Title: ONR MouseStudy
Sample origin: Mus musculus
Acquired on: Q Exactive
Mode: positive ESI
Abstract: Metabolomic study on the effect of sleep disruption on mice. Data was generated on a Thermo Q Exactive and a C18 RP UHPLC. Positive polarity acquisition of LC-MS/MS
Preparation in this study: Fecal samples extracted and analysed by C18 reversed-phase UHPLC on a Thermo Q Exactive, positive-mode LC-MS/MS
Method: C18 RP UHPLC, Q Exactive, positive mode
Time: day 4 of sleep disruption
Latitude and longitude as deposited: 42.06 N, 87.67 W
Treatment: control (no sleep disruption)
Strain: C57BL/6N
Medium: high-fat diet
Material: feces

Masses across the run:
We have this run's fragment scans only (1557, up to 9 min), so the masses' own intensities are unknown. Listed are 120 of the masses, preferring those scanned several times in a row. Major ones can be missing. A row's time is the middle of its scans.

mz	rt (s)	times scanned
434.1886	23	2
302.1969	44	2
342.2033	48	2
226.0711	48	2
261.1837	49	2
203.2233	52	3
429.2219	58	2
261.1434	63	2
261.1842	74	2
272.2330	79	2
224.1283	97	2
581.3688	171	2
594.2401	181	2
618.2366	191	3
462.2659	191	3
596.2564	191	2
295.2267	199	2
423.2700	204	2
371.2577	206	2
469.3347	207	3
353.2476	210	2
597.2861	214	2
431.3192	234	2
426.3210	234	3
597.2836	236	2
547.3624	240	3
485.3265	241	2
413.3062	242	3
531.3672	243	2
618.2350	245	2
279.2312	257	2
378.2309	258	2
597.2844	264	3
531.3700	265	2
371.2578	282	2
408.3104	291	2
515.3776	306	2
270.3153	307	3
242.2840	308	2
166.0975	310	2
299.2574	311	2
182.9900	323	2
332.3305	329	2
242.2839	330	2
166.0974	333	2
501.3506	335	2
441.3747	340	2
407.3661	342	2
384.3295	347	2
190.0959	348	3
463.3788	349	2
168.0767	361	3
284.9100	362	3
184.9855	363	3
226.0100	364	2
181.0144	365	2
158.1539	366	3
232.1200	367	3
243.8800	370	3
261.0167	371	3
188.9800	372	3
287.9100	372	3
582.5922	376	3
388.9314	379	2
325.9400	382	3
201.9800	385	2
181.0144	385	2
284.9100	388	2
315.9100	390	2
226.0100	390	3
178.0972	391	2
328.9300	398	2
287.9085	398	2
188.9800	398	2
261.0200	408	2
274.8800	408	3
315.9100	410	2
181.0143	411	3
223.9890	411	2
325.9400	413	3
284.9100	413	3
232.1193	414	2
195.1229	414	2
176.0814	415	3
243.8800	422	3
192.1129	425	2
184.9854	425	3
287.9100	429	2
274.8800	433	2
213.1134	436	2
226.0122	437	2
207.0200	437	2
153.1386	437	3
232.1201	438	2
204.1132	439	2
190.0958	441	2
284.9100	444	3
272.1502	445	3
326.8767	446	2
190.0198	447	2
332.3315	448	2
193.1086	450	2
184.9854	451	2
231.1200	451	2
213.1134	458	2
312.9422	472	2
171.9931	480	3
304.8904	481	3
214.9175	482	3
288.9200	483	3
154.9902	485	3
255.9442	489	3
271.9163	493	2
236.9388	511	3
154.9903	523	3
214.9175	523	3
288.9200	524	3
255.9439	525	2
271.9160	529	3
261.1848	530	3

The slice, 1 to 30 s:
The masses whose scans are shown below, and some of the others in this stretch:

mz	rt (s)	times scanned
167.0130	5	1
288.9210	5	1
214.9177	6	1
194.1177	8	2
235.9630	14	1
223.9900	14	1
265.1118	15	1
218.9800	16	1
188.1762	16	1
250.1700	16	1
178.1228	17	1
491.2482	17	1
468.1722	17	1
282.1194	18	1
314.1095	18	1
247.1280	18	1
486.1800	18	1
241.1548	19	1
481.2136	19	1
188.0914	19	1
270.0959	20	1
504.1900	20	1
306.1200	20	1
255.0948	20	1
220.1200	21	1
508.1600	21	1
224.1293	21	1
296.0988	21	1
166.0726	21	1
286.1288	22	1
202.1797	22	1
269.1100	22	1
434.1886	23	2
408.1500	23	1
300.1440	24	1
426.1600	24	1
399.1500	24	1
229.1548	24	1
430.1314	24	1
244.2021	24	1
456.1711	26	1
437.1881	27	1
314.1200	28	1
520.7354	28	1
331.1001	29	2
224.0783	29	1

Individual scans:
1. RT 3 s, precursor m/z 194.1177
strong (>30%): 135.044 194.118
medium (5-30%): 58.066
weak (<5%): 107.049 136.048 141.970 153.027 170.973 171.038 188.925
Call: Tentatively (4-carboxyphenyl)methyl-trimethylazanium, C[N+](C)(C)Cc1ccc(C(=O)O)cc1 (C11H16NO2, [M]+). This scan alone may not settle the call.
Fragment ions:
  194.118: C11H16NO2+ precursor
  135.044: C8H7O2+ loss of C3H9N
  107.049: C7H7O+ loss of C4H9NO
  58.066: C3H8N+
Structure candidates for C11H16NO2 [M]+, most likely first:
  (4-carboxyphenyl)methyl-trimethylazanium, C[N+](C)(C)Cc1ccc(C(=O)O)cc1 0.62
  (3-carboxyphenyl)methyl-trimethylazanium, C[N+](C)(C)Cc1cccc(C(=O)O)c1 0.03
  none of these 0.35

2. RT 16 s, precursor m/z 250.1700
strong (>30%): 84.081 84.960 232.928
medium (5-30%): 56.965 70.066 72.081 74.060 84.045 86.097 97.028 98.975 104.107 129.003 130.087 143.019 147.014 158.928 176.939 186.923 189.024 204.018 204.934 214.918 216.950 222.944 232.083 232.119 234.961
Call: Fragments with one fitting formula: 104.107 C5H14NO+, 86.097 C5H12N+, 84.081 C5H10N+, 74.060 C3H8NO+, 72.081 C4H10N+, 70.066 C4H8N+.

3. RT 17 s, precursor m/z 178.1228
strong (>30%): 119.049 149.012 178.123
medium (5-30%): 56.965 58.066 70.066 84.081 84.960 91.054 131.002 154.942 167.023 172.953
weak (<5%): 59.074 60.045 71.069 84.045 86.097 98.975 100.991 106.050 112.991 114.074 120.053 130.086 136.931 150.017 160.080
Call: Ion C11H16NO+, likely [M+H]+ of C11H15NO; structure open.

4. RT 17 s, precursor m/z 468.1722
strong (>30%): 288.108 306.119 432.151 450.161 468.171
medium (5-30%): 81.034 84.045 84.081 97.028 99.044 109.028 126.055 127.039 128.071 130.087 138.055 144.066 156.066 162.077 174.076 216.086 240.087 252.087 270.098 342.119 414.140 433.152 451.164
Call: Tentative composition C18H30NO13+.
Fragment ions:
  468.171: C18H30NO13+ precursor
  450.161: C18H28NO12+ loss of H2O
  432.151: C18H26NO11+ loss of 2 H2O
  414.140: C18H24NO10+ loss of 3 H2O
  342.119: C15H20NO8+
  306.119: C12H20NO8+
  288.108: C12H18NO7+
  270.098: C12H16NO6+
  252.087: C12H14NO5+
  240.087: C11H14NO5+
  216.086: C9H14NO5+
  174.076: C7H12NO4+
  162.077: C6H12NO4+
  156.066: C7H10NO3+
  144.066: C6H10NO3+
  138.055: C7H8NO2+
  130.087: C6H12NO2+
  128.071: C6H10NO2+
  127.039: C6H7O3+
  126.055: C6H8NO2+
  109.028: C6H5O2+
  99.044: C5H7O2+
  97.028: C5H5O2+
  84.081: C5H10N+
  84.045: C4H6NO+
  81.034: C5H5O+

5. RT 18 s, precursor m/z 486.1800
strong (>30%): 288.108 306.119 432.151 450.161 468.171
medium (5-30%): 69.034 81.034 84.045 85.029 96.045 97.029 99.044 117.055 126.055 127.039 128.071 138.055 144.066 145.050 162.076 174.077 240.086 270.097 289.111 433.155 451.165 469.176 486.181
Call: Composition C18H32NO14+; not identified further.
Fragment ions:
  486.181: C18H32NO14+ precursor
  468.171: C18H30NO13+ loss of H2O
  450.161: C18H28NO12+ loss of 2 H2O
  432.151: C18H26NO11+ loss of 3 H2O
  306.119: C12H20NO8+
  288.108: C12H18NO7+
  240.086: C11H14NO5+
  174.077: C7H12NO4+
  162.076: C6H12NO4+
  145.050: C6H9O4+
  144.066: C6H10NO3+
  138.055: C7H8NO2+
  128.071: C6H10NO2+
  127.039: C6H7O3+
  126.055: C6H8NO2+
  117.055: C5H9O3+
  99.044: C5H7O2+
  97.029: C5H5O2+
  96.045: C5H6NO+
  85.029: C4H5O2+
  84.045: C4H6NO+
  81.034: C5H5O+
  69.034: C4H5O+

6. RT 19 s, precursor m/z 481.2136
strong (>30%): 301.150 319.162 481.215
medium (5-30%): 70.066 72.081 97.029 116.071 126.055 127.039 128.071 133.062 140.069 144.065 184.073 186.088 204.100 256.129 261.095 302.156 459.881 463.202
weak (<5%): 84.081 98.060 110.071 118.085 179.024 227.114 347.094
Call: Neutral losses: H2O to 463.202, C6H10O5 to 319.162, C6H12O6 to 301.150. Fragments with one fitting formula: 118.085 C5H12NO2+, 116.071 C5H10NO2+, 84.081 C5H10N+, 72.081 C4H10N+, 70.066 C4H8N+.

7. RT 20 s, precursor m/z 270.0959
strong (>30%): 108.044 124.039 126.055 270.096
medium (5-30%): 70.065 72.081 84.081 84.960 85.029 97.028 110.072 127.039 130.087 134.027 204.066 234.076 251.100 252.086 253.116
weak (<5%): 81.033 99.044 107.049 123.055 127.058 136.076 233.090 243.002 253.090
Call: Neutral losses: H2O to 252.086, 2 H2O to 234.076, C6H10O4 to 124.039, C6H10O5 to 108.044. Candidate ion formulas, none certain: C12H16NO6+ 0.88; C10H17NNaO6+ 0.08. If right, neutral C12H15NO6, [M+H]+. If C12H16NO6+: assigned product ions: 252.086 C12H14NO5+, 234.076 C12H12NO4+, 204.066 C11H10NO3+, 136.076 C8H10NO+, 130.087 C6H12NO2+, 127.039 C6H7O3+, 126.055 C6H8NO2+, 124.039 C6H6NO2+, 108.044 C6H6NO+, 107.049 C7H7O+, 99.044 C5H7O2+, 97.028 C5H5O2+, 85.029 C4H5O2+, 84.081 C5H10N+, 81.033 C5H5O+, 72.081 C4H10N+, 70.065 C4H8N+.

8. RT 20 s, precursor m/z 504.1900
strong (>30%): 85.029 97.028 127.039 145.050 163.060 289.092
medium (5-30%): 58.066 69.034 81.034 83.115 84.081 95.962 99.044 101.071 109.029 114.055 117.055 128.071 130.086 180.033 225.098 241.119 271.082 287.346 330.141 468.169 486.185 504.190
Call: Composition C18H34NO15+; not identified further. Likely class: Organooxygen compounds.
Fragment ions:
  504.190: C18H34NO15+ precursor
  486.185: C18H32NO14+ loss of H2O
  468.169: C18H30NO13+ loss of 2 H2O
  330.141: C11H24NO10+
  271.082: C12H15O7+
  225.098: C8H17O7+
  163.060: C6H11O5+
  145.050: C6H9O4+
  127.039: C6H7O3+
  117.055: C5H9O3+
  109.029: C6H5O2+
  99.044: C5H7O2+
  97.028: C5H5O2+
  85.029: C4H5O2+
  81.034: C5H5O+
  69.034: C4H5O+

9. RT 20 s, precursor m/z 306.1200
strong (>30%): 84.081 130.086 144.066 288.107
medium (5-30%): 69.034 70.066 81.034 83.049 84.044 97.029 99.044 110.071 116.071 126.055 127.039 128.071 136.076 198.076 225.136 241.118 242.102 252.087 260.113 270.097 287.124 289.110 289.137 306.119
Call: Neutral losses: 3 H2O to 252.087, C6H10O5 to 144.066, C6H8O6 to 130.086, C6H12O6 to 126.055. Candidate ion formulas, none certain: C12H20NO8+ 0.57. If C12H20NO8+: fragment formulas: 288.107 C12H18NO7+, 270.097 C12H16NO6+, 260.113 C11H18NO6+, 252.087 C12H14NO5+, 242.102 C11H16NO5+, 198.076 C9H12NO4+, 144.066 C6H10NO3+, 136.076 C8H10NO+, 130.086 C6H12NO2+, 128.071 C6H10NO2+, 127.039 C6H7O3+, 126.055 C6H8NO2+, 116.071 C5H10NO2+, 99.044 C5H7O2+, 97.029 C5H5O2+, 84.081 C5H10N+, 84.044 C4H6NO+, 83.049 C5H7O+, 81.034 C5H5O+, 70.066 C4H8N+, 69.034 C4H5O+.

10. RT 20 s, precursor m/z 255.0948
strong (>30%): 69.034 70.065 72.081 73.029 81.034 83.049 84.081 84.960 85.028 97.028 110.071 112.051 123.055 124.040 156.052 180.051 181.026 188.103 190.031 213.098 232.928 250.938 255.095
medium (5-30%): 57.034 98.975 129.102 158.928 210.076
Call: Ion C9H16N2NaO5+, likely [M+Na]+ of C9H16N2O5; structure open. This ion alone may not settle the call.
Fragment ions:
  255.095: C9H16N2NaO5+ precursor
  129.102: C6H13N2O+
  124.040: C6H6NO2+
  123.055: C6H7N2O+
  97.028: C5H5O2+
  85.028: C4H5O2+
  84.081: C5H10N+
  83.049: C5H7O+
  81.034: C5H5O+
  73.029: C3H5O2+
  72.081: C4H10N+
  70.065: C4H8N+
  69.034: C4H5O+
  57.034: C3H5O+

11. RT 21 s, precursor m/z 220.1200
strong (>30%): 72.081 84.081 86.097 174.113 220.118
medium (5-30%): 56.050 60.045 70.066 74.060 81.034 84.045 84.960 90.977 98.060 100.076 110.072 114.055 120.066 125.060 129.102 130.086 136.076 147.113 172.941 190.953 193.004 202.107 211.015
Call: Fragments with one fitting formula: 120.066 C4H10NO3+, 114.055 C5H8NO2+, 86.097 C5H12N+, 84.081 C5H10N+, 84.045 C4H6NO+, 74.060 C3H8NO+, 72.081 C4H10N+, 70.066 C4H8N+, 60.045 C2H6NO+, 56.050 C3H6N+.

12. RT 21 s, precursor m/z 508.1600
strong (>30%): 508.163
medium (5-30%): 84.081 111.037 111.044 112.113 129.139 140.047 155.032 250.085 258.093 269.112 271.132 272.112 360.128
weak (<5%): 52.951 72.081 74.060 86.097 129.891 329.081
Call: Tentative composition C18H31NNaO14+. This ion alone may not settle the call.
Fragment ions:
  508.163: C18H31NNaO14+ precursor
  155.032: C5H8NaO4+
  112.113: C7H14N+
  111.044: C6H7O2+
  86.097: C5H12N+
  84.081: C5H10N+
  74.060: C3H8NO+
  72.081: C4H10N+

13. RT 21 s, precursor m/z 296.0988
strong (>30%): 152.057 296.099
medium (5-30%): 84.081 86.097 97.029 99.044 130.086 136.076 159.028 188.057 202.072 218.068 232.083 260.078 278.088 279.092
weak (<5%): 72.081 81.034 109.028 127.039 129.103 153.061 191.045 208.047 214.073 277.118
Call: Composition C11H14N5O5+; not identified further. This ion alone may not settle the call.
Fragment ions:
  296.099: C11H14N5O5+ precursor
  278.088: C11H12N5O4+ loss of H2O
  260.078: C11H10N5O3+ loss of 2 H2O
  232.083: C10H10N5O2+ loss of CH2O2 + H2O
  218.068: C9H8N5O2+ loss of C2H6O3
  159.028: C6H7O5+
  152.057: C5H6N5O+
  136.076: C8H10NO+
  127.039: C6H7O3+
  99.044: C5H7O2+
  97.029: C5H5O2+
  84.081: C5H10N+

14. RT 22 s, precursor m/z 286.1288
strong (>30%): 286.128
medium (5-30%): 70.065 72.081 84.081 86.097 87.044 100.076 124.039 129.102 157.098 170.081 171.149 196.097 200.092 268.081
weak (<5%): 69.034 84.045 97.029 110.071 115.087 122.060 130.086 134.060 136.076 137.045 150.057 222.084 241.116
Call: Fragments with one fitting formula: 115.087 C5H11N2O+, 87.044 C4H7O2+, 86.097 C5H12N+, 84.081 C5H10N+, 84.045 C4H6NO+, 72.081 C4H10N+, 70.065 C4H8N+.

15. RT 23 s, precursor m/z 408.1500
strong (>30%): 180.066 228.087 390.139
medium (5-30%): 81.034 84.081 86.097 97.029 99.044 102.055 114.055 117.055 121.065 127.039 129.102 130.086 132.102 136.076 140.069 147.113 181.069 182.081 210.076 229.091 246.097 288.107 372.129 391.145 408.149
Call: Ion C16H26NO11+, likely [M+H]+ of C16H25NO11; structure open.
Fragment ions:
  408.149: C16H26NO11+ precursor
  390.139: C16H24NO10+ loss of H2O
  372.129: C16H22NO9+ loss of 2 H2O
  288.107: C12H18NO7+
  246.097: C10H16NO6+
  228.087: C10H14NO5+
  210.076: C10H12NO4+
  182.081: C9H12NO3+
  180.066: C9H10NO3+
  136.076: C8H10NO+
  132.102: C6H14NO2+
  130.086: C6H12NO2+
  127.039: C6H7O3+
  121.065: C8H9O+
  117.055: C5H9O3+
  114.055: C5H8NO2+
  102.055: C4H8NO2+
  99.044: C5H7O2+
  97.029: C5H5O2+
  86.097: C5H12N+
  84.081: C5H10N+
  81.034: C5H5O+

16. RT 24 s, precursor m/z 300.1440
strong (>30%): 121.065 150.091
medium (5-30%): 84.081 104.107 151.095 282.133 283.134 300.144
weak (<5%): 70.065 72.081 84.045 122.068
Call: Ion C14H22NO6+, likely [M+H]+ of C14H21NO6; structure open.
Fragment ions:
  300.144: C14H22NO6+ precursor
  282.133: C14H20NO5+ loss of H2O
  150.091: C9H12NO+
  121.065: C8H9O+
  104.107: C5H14NO+
  84.081: C5H10N+
  72.081: C4H10N+
  70.065: C4H8N+
Structure candidates for C14H21NO6 [M+H]+, most likely first:
  OCC1OC(O)(CNCCc2ccc(O)cc2)C(O)C1O (in silico) 0.07
  O=C(CNCCc1ccc(O)cc1)C(O)C(O)C(O)CO (in silico) 0.07
  none of these 0.86

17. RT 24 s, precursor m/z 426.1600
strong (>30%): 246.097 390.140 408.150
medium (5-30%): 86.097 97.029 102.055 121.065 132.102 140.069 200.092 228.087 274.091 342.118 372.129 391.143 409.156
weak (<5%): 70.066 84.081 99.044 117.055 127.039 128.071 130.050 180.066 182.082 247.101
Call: Composition C16H28NO12+; not identified further.
Fragment ions:
  408.150: C16H26NO11+ loss of H2O
  390.140: C16H24NO10+ loss of 2 H2O
  372.129: C16H22NO9+ loss of 3 H2O
  342.118: C15H20NO8+
  274.091: C11H16NO7+
  246.097: C10H16NO6+
  228.087: C10H14NO5+
  200.092: C9H14NO4+
  182.082: C9H12NO3+
  132.102: C6H14NO2+
  130.050: C5H8NO3+
  128.071: C6H10NO2+
  121.065: C8H9O+
  102.055: C4H8NO2+
  99.044: C5H7O2+
  97.029: C5H5O2+
  86.097: C5H12N+
  70.066: C4H8N+

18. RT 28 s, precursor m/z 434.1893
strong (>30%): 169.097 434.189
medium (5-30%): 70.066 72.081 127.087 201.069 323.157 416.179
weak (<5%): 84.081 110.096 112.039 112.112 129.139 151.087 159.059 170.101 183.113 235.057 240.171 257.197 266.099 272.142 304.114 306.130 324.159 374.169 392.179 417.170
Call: Ion C17H32N5O4S2+, likely [M+H]+ of C17H31N5O4S2; structure open. Likely class: Carboxylic acids and derivatives.
Fragment ions:
  434.189: C17H32N5O4S2+ precursor
  416.179: C17H30N5O3S2+ loss of H2O
  392.179: C15H30N5O3S2+ loss of C2H2O
  374.169: C15H28N5O2S2+ loss of C2H4O2
  323.157: C12H27N4O2S2+
  306.130: C12H24N3O2S2+
  272.142: C12H22N3O2S+
  266.099: C9H20N3O2S2+
  257.197: C12H25N4O2+
  240.171: C12H22N3O2+
  183.113: C9H15N2O2+
  169.097: C8H13N2O2+
  159.059: C6H11N2OS+
  151.087: C8H11N2O+
  129.139: C7H17N2+
  127.087: C6H11N2O+
  112.112: C7H14N+
  112.039: C5H6NO2+
  110.096: C7H12N+
  84.081: C5H10N+
  72.081: C4H10N+
  70.066: C4H8N+

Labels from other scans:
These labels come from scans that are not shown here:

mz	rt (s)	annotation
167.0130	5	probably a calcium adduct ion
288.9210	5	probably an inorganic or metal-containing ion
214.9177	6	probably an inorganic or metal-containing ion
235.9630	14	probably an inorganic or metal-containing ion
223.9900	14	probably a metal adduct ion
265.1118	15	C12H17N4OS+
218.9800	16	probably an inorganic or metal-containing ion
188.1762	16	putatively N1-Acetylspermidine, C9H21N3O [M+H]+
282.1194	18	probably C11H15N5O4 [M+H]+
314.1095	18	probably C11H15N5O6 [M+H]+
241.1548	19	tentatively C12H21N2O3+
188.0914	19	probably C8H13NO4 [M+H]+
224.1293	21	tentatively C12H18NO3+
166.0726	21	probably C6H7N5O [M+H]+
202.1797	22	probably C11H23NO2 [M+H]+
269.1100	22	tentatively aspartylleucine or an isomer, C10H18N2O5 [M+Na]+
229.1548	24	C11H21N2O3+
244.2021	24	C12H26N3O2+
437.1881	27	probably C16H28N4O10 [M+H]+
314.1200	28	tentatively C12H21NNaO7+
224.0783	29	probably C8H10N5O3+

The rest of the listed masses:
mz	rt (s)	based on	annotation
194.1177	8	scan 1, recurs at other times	tentatively (4-carboxyphenyl)methyl-trimethylazanium, C11H16NO2 [M]+, usually a lab contaminant (perhaps background, or a peak's tail)
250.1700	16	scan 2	no label
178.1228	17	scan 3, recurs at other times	probably C11H15NO [M+H]+ (perhaps background, or a peak's tail)
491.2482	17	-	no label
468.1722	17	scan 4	tentatively C18H30NO13+
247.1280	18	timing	probably [M+H]+ of the molecule that gives 269.1100 (tentatively aspartylleucine or an isomer)
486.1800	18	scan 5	C18H32NO14+
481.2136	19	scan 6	no label
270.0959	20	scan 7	no label
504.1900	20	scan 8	C18H34NO15+
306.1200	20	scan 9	no label
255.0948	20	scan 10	probably C9H16N2O5 [M+Na]+
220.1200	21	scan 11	no label
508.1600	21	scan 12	tentatively C18H31NNaO14+
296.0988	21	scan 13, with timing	probably [M+H-H2O]+ of the molecule that gives 314.1095 (C11H15N5O6)
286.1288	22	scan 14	no label
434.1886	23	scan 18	probably C17H31N5O4S2 [M+H]+
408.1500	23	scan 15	probably C16H25NO11 [M+H]+
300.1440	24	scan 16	probably C14H21NO6 [M+H]+
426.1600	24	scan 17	C16H28NO12+
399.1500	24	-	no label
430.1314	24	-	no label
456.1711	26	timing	probably [M+Na]+ of the molecule that gives 434.1886 (C17H31N5O4S2)
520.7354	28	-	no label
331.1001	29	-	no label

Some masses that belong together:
- At 18 s, 2 masses probably come from one molecule, C11H15N5O6: 314.1095 [M+H]+ and 296.0988 [M+H-H2O]+.
- At 22 s, 2 masses probably come from one molecule, tentatively aspartylleucine or an isomer (C10H18N2O5): 269.1100 [M+Na]+ and 247.1280 [M+H]+.
- At 23 s, 2 masses probably come from one molecule, C17H31N5O4S2: 434.1886 [M+H]+ and 456.1711 [M+Na]+.